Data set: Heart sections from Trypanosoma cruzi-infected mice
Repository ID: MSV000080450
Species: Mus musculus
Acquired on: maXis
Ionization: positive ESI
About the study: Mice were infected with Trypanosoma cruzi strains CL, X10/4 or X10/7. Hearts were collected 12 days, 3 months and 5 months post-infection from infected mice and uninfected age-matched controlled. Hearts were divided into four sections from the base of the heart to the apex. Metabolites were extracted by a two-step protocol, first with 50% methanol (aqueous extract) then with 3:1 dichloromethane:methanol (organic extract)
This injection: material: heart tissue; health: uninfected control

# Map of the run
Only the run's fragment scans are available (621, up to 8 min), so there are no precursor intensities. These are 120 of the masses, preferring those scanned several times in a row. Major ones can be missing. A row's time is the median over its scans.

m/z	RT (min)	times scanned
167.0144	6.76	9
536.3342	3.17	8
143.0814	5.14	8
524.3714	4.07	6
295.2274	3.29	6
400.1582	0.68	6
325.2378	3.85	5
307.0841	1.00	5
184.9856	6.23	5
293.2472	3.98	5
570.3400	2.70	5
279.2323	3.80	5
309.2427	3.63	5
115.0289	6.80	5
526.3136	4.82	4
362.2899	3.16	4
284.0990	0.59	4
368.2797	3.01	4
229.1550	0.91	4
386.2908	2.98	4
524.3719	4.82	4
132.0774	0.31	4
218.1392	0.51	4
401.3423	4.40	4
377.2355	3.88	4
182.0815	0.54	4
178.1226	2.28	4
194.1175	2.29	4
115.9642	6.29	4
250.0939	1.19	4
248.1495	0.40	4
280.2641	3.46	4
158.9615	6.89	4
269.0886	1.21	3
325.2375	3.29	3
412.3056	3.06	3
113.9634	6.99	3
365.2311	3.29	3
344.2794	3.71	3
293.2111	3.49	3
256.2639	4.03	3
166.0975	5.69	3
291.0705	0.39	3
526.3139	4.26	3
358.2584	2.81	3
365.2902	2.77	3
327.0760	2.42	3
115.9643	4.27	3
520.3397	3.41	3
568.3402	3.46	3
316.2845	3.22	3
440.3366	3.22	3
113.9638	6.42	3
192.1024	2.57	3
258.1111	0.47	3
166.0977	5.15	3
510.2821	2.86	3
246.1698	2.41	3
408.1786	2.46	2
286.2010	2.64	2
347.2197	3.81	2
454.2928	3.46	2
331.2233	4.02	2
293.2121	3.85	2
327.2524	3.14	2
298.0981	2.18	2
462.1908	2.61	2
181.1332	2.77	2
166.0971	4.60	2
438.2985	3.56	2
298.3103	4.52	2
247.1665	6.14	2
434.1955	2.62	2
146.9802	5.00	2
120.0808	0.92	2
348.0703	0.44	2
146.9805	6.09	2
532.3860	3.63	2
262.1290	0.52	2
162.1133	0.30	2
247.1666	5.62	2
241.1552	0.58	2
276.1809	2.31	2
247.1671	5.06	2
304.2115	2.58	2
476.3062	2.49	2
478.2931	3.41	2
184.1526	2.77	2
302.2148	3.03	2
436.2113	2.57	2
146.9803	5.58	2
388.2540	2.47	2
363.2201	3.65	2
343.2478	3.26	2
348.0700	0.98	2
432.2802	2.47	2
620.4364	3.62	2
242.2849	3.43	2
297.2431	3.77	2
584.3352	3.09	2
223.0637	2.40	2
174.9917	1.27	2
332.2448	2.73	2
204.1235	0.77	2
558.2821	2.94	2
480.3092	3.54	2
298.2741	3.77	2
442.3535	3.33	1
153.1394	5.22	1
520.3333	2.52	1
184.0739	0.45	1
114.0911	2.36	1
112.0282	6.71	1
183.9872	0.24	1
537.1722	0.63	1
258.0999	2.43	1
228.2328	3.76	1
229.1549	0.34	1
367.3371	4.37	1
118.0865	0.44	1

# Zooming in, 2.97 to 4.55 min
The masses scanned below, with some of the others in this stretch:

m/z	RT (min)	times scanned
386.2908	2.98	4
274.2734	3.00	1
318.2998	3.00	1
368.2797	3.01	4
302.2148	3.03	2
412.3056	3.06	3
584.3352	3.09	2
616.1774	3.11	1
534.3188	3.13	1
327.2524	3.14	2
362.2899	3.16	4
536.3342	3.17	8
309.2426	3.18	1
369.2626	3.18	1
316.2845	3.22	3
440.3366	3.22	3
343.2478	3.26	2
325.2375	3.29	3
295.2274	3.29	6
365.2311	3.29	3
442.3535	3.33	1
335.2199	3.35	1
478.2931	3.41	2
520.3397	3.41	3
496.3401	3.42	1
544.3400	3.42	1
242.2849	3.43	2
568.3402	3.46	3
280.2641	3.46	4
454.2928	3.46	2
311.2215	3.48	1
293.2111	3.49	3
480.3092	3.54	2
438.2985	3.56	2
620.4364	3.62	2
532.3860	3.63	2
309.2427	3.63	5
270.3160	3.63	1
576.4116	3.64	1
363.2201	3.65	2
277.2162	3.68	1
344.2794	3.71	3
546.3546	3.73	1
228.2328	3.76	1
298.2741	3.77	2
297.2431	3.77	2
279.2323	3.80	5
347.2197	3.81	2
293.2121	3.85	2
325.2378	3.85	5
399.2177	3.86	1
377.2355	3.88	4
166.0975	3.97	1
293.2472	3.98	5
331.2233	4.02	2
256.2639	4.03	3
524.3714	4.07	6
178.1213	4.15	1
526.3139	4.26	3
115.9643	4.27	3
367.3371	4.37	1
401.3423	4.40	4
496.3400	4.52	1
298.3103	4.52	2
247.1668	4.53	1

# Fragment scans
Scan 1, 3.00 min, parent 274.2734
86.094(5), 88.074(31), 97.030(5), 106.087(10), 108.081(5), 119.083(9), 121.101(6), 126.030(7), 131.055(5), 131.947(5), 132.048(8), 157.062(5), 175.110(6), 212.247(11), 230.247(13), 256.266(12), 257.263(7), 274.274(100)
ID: Ion formula probably C16H36NO2+.

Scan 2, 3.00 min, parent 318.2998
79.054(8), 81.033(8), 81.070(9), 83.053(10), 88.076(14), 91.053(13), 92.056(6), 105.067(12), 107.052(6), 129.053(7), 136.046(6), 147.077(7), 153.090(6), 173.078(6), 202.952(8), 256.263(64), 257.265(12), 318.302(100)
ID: Ion formula probably C18H40NO3+.
Fragment ions: 318.302 C18H40NO3+ (precursor); 256.263 C16H34NO+ (C2H6O2 lost); 88.076 C4H10NO+; 81.070 C6H9+; 81.033 C5H5O+; 79.054 C6H7+

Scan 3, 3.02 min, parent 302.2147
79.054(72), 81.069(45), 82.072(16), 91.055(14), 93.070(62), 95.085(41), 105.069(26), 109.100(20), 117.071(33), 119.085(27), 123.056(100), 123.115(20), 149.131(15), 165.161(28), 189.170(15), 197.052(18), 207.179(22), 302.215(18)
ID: Fragments with one fitting formula: 91.055 C7H7+.

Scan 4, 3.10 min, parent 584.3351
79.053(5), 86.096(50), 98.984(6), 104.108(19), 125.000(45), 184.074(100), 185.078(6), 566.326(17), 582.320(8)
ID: Tentatively the lipid LPC 22:6;O (C30H50NO8P, [M+H]+).
Fragment ions: 566.326 C30H49NO7P+ (H2O lost); 184.074 C5H15NO4P+; 125.000 C2H6O4P+; 104.108 C5H14NO+; 98.984 H4O4P+; 86.096 C5H12N+; 79.053 C6H7+

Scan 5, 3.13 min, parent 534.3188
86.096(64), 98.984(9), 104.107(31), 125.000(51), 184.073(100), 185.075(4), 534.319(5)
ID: Likely the lipid PC 18:2 (C26H48NO8P, [M+H]+).
Fragment ions: 534.319 C26H49NO8P+ (precursor); 184.073 C5H15NO4P+; 125.000 C2H6O4P+; 104.107 C5H14NO+; 98.984 H4O4P+; 86.096 C5H12N+

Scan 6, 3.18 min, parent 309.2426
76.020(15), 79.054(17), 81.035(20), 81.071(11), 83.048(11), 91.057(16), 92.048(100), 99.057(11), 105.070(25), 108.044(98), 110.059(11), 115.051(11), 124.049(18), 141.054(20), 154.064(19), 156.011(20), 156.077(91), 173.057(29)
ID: Composition C19H33O3+; not identified further.
Fragment ions: 141.054 C7H9O3+; 105.070 C8H9+; 83.048 C5H7O+; 81.071 C6H9+; 81.035 C5H5O+; 79.054 C6H7+

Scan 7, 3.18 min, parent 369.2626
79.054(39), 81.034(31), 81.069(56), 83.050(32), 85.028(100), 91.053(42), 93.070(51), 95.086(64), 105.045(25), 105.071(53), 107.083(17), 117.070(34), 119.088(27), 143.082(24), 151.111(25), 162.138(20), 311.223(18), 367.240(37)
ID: Ion C21H37O5+, likely [M+H]+ of C21H36O5; structure open. This scan alone may not settle the call.
Fragment ions: 311.223 C18H31O4+ (C3H6O lost); 151.111 C10H15O+; 117.070 C9H9+; 105.071 C8H9+; 95.086 C7H11+; 93.070 C7H9+; 91.053 C7H7+; 85.028 C4H5O2+; 83.050 C5H7O+; 81.069 C6H9+; 81.034 C5H5O+; 79.054 C6H7+

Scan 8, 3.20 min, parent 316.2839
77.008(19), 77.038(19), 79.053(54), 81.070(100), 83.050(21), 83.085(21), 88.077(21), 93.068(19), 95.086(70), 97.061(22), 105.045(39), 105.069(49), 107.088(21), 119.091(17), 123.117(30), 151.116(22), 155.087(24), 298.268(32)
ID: Composition C18H38NO3+; not identified further. This scan alone may not settle the call.

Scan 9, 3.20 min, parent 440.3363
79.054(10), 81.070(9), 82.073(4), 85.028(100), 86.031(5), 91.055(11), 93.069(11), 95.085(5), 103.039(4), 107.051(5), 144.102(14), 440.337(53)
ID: Lipid: CAR 18:2;O (C25H45NO5, [M+H]+).
Fragment ions: 440.337 C25H46NO5+ (precursor); 144.102 C7H14NO2+; 103.039 C4H7O3+; 95.085 C7H11+; 93.069 C7H9+; 91.055 C7H7+; 85.028 C4H5O2+; 81.070 C6H9+; 79.054 C6H7+

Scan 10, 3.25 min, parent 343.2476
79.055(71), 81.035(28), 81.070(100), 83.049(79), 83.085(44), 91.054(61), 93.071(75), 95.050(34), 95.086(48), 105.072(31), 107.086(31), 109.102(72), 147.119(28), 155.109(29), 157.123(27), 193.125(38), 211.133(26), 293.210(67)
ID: Ion C19H35O5+, likely [M+H]+ of C19H34O5; structure open.
Fragment ions: 293.210 C18H29O3+; 211.133 C12H19O3+; 157.123 C9H17O2+; 109.102 C8H13+; 107.086 C8H11+; 95.086 C7H11+; 95.050 C6H7O+; 93.071 C7H9+; 91.054 C7H7+; 83.085 C6H11+; 83.049 C5H7O+; 81.070 C6H9+; 81.035 C5H5O+; 79.055 C6H7+

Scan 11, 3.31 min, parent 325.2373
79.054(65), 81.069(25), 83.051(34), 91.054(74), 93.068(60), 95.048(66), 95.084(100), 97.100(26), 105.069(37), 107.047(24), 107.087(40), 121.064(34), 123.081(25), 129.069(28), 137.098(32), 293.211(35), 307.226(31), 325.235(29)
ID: Comes out with scan 10, and together they fit one molecule, C19H34O5, as [M+H]+ there and [M+H-H2O]+ here. The ion is then C19H33O4+.
Fragment ions: 325.235 C19H33O4+ (precursor); 307.226 C19H31O3+ (H2O lost); 293.211 C18H29O3+ (CH4O lost); 137.098 C9H13O+; 129.069 C10H9+; 123.081 C8H11O+; 121.064 C8H9O+; 105.069 C8H9+; 97.100 C7H13+; 95.084 C7H11+; 95.048 C6H7O+; 93.068 C7H9+; 91.054 C7H7+; 83.051 C5H7O+; 81.069 C6H9+; 79.054 C6H7+

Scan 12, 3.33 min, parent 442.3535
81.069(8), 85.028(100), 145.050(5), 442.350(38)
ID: Composition C25H48NO5+; not identified further.
Fragment ions: 442.350 C25H48NO5+ (precursor); 145.050 C6H9O4+; 85.028 C4H5O2+; 81.069 C6H9+

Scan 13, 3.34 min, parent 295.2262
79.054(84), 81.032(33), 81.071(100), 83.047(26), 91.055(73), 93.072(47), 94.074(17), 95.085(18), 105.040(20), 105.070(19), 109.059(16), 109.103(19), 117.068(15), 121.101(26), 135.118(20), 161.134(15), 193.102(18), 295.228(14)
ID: Composition C18H31O3+; not identified further.
Fragment ions: 295.228 C18H31O3+ (precursor); 161.134 C12H17+; 135.118 C10H15+; 121.101 C9H13+; 117.068 C9H9+; 109.103 C8H13+; 105.070 C8H9+; 95.085 C7H11+; 91.055 C7H7+; 81.071 C6H9+; 81.032 C5H5O+; 79.054 C6H7+

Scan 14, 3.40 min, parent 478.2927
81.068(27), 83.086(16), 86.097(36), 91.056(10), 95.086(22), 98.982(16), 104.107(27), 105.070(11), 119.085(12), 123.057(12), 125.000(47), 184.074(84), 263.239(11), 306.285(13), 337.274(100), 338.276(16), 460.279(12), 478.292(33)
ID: Composition C23H45NO7P+; not identified further.
Fragment ions: 478.292 C23H45NO7P+ (precursor); 460.279 C23H43NO6P+ (H2O lost); 337.274 C21H37O3+; 263.239 C18H31O+; 184.074 C5H15NO4P+; 125.000 C2H6O4P+; 119.085 C9H11+; 105.070 C8H9+; 104.107 C5H14NO+; 95.086 C7H11+; 91.056 C7H7+; 86.097 C5H12N+; 83.086 C6H11+

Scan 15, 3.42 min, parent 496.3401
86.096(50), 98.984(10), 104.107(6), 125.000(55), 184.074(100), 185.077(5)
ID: LPC 16:0, C24H50NO7P, [M+H]+; lysophosphatidylcholine by its class-specific fragments.
Fragment ions: 125.000 C2H6O4P+; 104.107 C5H14NO+; 98.984 H4O4P+; 86.096 C5H12N+

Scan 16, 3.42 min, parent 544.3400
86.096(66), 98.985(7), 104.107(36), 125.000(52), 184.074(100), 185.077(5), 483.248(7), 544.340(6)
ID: Fragments are those of a lysophosphatidylcholine. Mass fits LPC 20:4, C28H50NO7P, as [M+H]+.
Fragment ions: 544.340 C28H51NO7P+ (precursor); 184.074 C5H15NO4P+; 125.000 C2H6O4P+; 104.107 C5H14NO+; 98.985 H4O4P+; 86.096 C5H12N+

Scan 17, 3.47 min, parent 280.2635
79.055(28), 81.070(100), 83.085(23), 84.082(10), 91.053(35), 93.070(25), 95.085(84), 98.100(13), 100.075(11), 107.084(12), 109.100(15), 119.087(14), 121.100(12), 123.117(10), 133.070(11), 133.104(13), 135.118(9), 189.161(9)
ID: Composition C18H34NO+; not identified further.
Fragment ions: 135.118 C10H15+; 123.117 C9H15+; 121.100 C9H13+; 119.087 C9H11+; 109.100 C8H13+; 107.084 C8H11+; 100.075 C5H10NO+; 95.085 C7H11+; 93.070 C7H9+; 91.053 C7H7+; 84.082 C5H10N+; 83.085 C6H11+; 81.070 C6H9+; 79.055 C6H7+

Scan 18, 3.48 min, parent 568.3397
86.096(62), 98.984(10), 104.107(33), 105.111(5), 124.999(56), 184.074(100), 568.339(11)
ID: LPC 22:6, C30H50NO7P, [M+H]+; lysophosphatidylcholine by its class-specific fragments.
Fragment ions: 568.339 C30H51NO7P+ (precursor); 184.074 C5H15NO4P+; 124.999 C2H6O4P+; 104.107 C5H14NO+; 98.984 H4O4P+; 86.096 C5H12N+

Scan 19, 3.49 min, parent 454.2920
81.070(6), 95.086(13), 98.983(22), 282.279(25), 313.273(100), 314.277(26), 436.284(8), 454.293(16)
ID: Fragments are those of a lysophosphatidylethanolamine. Mass fits LPE 16:0, C21H44NO7P, as [M+H]+. The spectrum gives chain length, not branching or attachment site.
Fragment ions: 454.293 C21H45NO7P+ (precursor); 436.284 C21H43NO6P+ (H2O lost); 313.273 C19H37O3+; 282.279 C18H36NO+; 98.983 H4O4P+; 95.086 C7H11+; 81.070 C6H9+

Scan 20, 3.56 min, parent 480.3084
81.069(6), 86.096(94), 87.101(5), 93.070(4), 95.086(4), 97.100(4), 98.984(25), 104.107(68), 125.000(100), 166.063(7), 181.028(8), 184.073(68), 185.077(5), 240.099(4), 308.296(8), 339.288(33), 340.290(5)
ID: Composition C23H47NO7P+; not identified further.
Fragment ions: 339.288 C21H39O3+; 308.296 C20H38NO+; 240.099 C8H19NO5P+; 184.073 C5H15NO4P+; 166.063 C5H13NO3P+; 125.000 C2H6O4P+; 104.107 C5H14NO+; 98.984 H4O4P+; 97.100 C7H13+; 95.086 C7H11+; 93.070 C7H9+; 86.096 C5H12N+; 81.069 C6H9+

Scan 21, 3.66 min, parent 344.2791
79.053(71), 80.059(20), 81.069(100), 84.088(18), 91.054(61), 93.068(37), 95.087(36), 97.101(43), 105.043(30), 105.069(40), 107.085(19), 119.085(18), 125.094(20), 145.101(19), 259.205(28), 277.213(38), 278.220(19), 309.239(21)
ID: Composition C19H38NO4+; not identified further.
Fragment ions: 259.205 C18H27O+; 145.101 C11H13+; 119.085 C9H11+; 107.085 C8H11+; 105.069 C8H9+; 97.101 C7H13+; 95.087 C7H11+; 93.068 C7H9+; 91.054 C7H7+; 81.069 C6H9+; 79.053 C6H7+

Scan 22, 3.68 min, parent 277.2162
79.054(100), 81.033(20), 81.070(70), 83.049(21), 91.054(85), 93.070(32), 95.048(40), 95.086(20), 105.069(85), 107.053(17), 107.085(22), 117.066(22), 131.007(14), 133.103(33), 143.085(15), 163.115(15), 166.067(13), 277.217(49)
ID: Composition C18H29O2+; not identified further.
Fragment ions: 277.217 C18H29O2+ (precursor); 143.085 C11H11+; 133.103 C10H13+; 107.085 C8H11+; 105.069 C8H9+; 95.086 C7H11+; 95.048 C6H7O+; 93.070 C7H9+; 91.054 C7H7+; 83.049 C5H7O+; 81.070 C6H9+; 81.033 C5H5O+; 79.054 C6H7+

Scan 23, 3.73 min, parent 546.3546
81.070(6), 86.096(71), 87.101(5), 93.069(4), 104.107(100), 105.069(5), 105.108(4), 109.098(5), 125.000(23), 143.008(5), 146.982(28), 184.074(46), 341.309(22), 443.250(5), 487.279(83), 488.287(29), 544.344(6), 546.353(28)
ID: [M+Na]+ of C26H54NO7P. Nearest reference: LPC 18:0; the fit is partial.
Fragment ions: 546.353 C26H54NNaO7P+ (precursor); 487.279 C23H45NaO7P+ (C3H9N lost); 146.982 C2H5NaO4P+; 104.107 C5H14NO+; 86.096 C5H12N+

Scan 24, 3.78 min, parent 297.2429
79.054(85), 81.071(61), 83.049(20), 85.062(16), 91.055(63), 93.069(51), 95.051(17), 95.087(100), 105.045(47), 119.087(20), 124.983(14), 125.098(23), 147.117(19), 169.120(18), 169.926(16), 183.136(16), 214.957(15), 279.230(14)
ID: Composition C18H33O3+; not identified further.
Fragment ions: 279.230 C18H31O2+ (H2O lost); 183.136 C11H19O2+; 147.117 C11H15+; 125.098 C8H13O+; 119.087 C9H11+; 95.087 C7H11+; 95.051 C6H7O+; 93.069 C7H9+; 91.055 C7H7+; 83.049 C5H7O+; 81.071 C6H9+; 79.054 C6H7+

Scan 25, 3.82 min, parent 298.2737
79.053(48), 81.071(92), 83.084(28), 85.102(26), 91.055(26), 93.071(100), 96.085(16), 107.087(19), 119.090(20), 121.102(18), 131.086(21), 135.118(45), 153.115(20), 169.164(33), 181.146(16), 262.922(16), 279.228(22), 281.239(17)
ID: Composition C18H36NO2+; not identified further.
Fragment ions: 135.118 C10H15+; 131.086 C10H11+; 121.102 C9H13+; 107.087 C8H11+; 93.071 C7H9+; 91.055 C7H7+; 85.102 C6H13+; 83.084 C6H11+; 81.071 C6H9+; 79.053 C6H7+

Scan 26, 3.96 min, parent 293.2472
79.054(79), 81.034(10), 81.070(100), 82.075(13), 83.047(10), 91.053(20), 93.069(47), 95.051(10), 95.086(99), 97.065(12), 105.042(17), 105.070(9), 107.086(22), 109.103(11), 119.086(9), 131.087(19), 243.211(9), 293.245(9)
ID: Composition C19H33O2+; not identified further.
Fragment ions: 293.245 C19H33O2+ (precursor); 243.211 C18H27+; 119.086 C9H11+; 109.103 C8H13+; 107.086 C8H11+; 105.070 C8H9+; 97.065 C6H9O+; 95.086 C7H11+; 93.069 C7H9+; 91.053 C7H7+; 81.070 C6H9+; 81.034 C5H5O+; 79.054 C6H7+

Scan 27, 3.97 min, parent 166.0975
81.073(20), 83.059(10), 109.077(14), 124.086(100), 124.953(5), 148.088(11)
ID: Ion C8H12N3O+, likely [M+H]+ of C8H11N3O; structure open.
Candidates for C8H11N3O [M+H]+, with the chance of each: N-(4,6-dimethylpyrimidin-2-yl)acetamide, CC(=O)Nc1nc(C)cc(C)n1, p=6%; 1-(4,6-dimethyl-1,3,5-triazin-2-yl)propan-2-one, CC(=O)Cc1nc(C)nc(C)n1, p=5%; CC(=O)Nc1cnc(C)nc1C (in silico), p=3%; N-(2,5-dimethylpyrimidin-4-yl)acetamide, CC(=O)Nc1nc(C)ncc1C (in silico), p=3%; something else, p=83%
Fragment ions: 148.088 C8H10N3+ (H2O lost); 124.086 C6H10N3+ (C2H2O lost); 109.077 C6H9N2+ (C2H3NO lost)

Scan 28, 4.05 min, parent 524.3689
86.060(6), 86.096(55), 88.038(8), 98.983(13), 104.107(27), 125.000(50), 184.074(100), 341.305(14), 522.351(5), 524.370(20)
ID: LPC 18:0, C26H54NO7P, [M+H]+; lysophosphatidylcholine by its class-specific fragments. The spectrum gives chain length, not branching or attachment site.
Fragment ions: 524.370 C26H55NO7P+ (precursor); 341.305 C21H41O3+; 125.000 C2H6O4P+; 104.107 C5H14NO+; 98.983 H4O4P+; 88.038 C3H6NO2+; 86.096 C5H12N+; 86.060 C4H8NO+

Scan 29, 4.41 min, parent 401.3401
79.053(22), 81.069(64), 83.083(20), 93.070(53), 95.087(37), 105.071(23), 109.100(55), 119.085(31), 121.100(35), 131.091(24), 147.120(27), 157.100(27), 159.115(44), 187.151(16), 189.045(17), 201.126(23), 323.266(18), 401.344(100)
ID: Composition C27H45O2+; not identified further.
Candidates for C27H44O2 [M+H]+, with the chance of each: alfacalcidol, C=C1C(=CC=C2CCCC3(C)C2CCC3C(C)CCCC(C)C)CC(O)CC1O, p=25%; 7-Oxocholesterol, CC(C)CCCC(C)C1CCC2C3C(=O)C=C4CC(O)CCC4(C)C3CCC12C, p=5%; CC(C)CCCC(C)C1C2OC2C2C3CC=C4CC(O)CCC4(C)C3CCC12C, p=4%; something else, p=66%
Fragment ions: 401.344 C27H45O2+ (precursor); 201.126 C14H17O+; 121.100 C9H13+; 119.085 C9H11+; 109.100 C8H13+; 105.071 C8H9+; 95.087 C7H11+; 93.070 C7H9+; 81.069 C6H9+; 79.053 C6H7+

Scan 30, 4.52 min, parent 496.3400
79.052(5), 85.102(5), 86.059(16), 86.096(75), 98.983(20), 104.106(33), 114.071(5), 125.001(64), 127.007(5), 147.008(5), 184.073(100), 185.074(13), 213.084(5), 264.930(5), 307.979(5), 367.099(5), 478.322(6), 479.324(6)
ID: LPC 16:0, C24H50NO7P, [M+H]+; lysophosphatidylcholine by its class-specific fragments.
Fragment ions: 184.073 C5H15NO4P+; 125.001 C2H6O4P+; 104.106 C5H14NO+; 98.983 H4O4P+; 86.096 C5H12N+; 86.059 C4H8NO+; 85.102 C6H13+

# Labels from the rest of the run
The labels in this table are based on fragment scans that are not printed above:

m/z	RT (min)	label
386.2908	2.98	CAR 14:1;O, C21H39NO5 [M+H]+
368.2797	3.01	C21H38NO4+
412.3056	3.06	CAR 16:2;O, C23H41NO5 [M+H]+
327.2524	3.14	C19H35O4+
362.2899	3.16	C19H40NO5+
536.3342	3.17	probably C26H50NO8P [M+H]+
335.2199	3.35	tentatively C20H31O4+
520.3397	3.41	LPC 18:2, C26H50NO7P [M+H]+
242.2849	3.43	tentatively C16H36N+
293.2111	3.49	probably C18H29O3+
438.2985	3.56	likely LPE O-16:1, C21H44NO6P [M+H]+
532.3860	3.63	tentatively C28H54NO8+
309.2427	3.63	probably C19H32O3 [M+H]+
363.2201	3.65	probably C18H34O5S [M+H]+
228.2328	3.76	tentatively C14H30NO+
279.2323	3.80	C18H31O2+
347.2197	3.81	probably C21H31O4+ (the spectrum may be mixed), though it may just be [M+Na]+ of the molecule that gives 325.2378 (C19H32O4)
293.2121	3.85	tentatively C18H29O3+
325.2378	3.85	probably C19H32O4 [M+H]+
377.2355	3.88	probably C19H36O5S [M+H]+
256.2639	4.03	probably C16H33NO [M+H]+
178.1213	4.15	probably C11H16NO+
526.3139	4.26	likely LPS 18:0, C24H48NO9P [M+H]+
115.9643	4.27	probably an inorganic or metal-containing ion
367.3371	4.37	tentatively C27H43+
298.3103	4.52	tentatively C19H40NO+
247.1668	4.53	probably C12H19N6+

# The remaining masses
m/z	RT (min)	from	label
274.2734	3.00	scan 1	tentatively C16H36NO2+
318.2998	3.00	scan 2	tentatively C18H40NO3+
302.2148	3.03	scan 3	no label
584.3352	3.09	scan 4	tentatively LPC 22:6;O, C30H50NO8P [M+H]+
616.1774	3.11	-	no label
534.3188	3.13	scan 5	likely PC 18:2, C26H48NO8P [M+H]+
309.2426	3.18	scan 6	C19H33O3+
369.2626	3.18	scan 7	probably C21H36O5 [M+H]+
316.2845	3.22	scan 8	probably C18H38NO3+
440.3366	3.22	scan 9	CAR 18:2;O, C25H45NO5 [M+H]+
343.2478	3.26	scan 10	probably C19H34O5 [M+H]+
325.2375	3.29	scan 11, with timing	probably [M+H-H2O]+ of the molecule that gives 343.2478 (C19H34O5)
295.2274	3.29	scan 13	C18H31O3+
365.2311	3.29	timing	probably [M+Na]+ of the molecule that gives 343.2478 (C19H34O5)
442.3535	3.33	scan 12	C25H48NO5+
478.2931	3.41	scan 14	C23H45NO7P+
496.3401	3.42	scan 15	LPC 16:0, C24H50NO7P [M+H]+
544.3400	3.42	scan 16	LPC 20:4, C28H50NO7P [M+H]+
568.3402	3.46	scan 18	LPC 22:6, C30H50NO7P [M+H]+
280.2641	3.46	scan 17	C18H34NO+
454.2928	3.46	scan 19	LPE 16:0, C21H44NO7P [M+H]+
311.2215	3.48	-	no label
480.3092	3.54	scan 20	C23H47NO7P+
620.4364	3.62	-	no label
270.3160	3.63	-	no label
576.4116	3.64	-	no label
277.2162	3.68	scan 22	C18H29O2+
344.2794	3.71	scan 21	C19H38NO4+
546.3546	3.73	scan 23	tentatively LPC 18:0 or an isomer, C26H54NO7P [M+Na]+
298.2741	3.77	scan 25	C18H36NO2+
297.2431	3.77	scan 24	C18H33O3+
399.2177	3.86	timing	probably [M+Na]+ of the molecule that gives 377.2355 (C19H36O5S)
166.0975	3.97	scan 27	probably C8H11N3O [M+H]+
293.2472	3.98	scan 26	C19H33O2+
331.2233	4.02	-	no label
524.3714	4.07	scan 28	LPC 18:0, C26H54NO7P [M+H]+
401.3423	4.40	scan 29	C27H45O2+
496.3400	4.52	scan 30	LPC 16:0, C24H50NO7P [M+H]+

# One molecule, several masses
- At 3.26 min, 3 masses probably come from one molecule, C19H34O5: 343.2478 [M+H]+, 365.2311 [M+Na]+ and 325.2375 [M+H-H2O]+.
- At 3.88 min, 2 masses probably come from one molecule, C19H36O5S: 377.2355 [M+H]+ and 399.2177 [M+Na]+.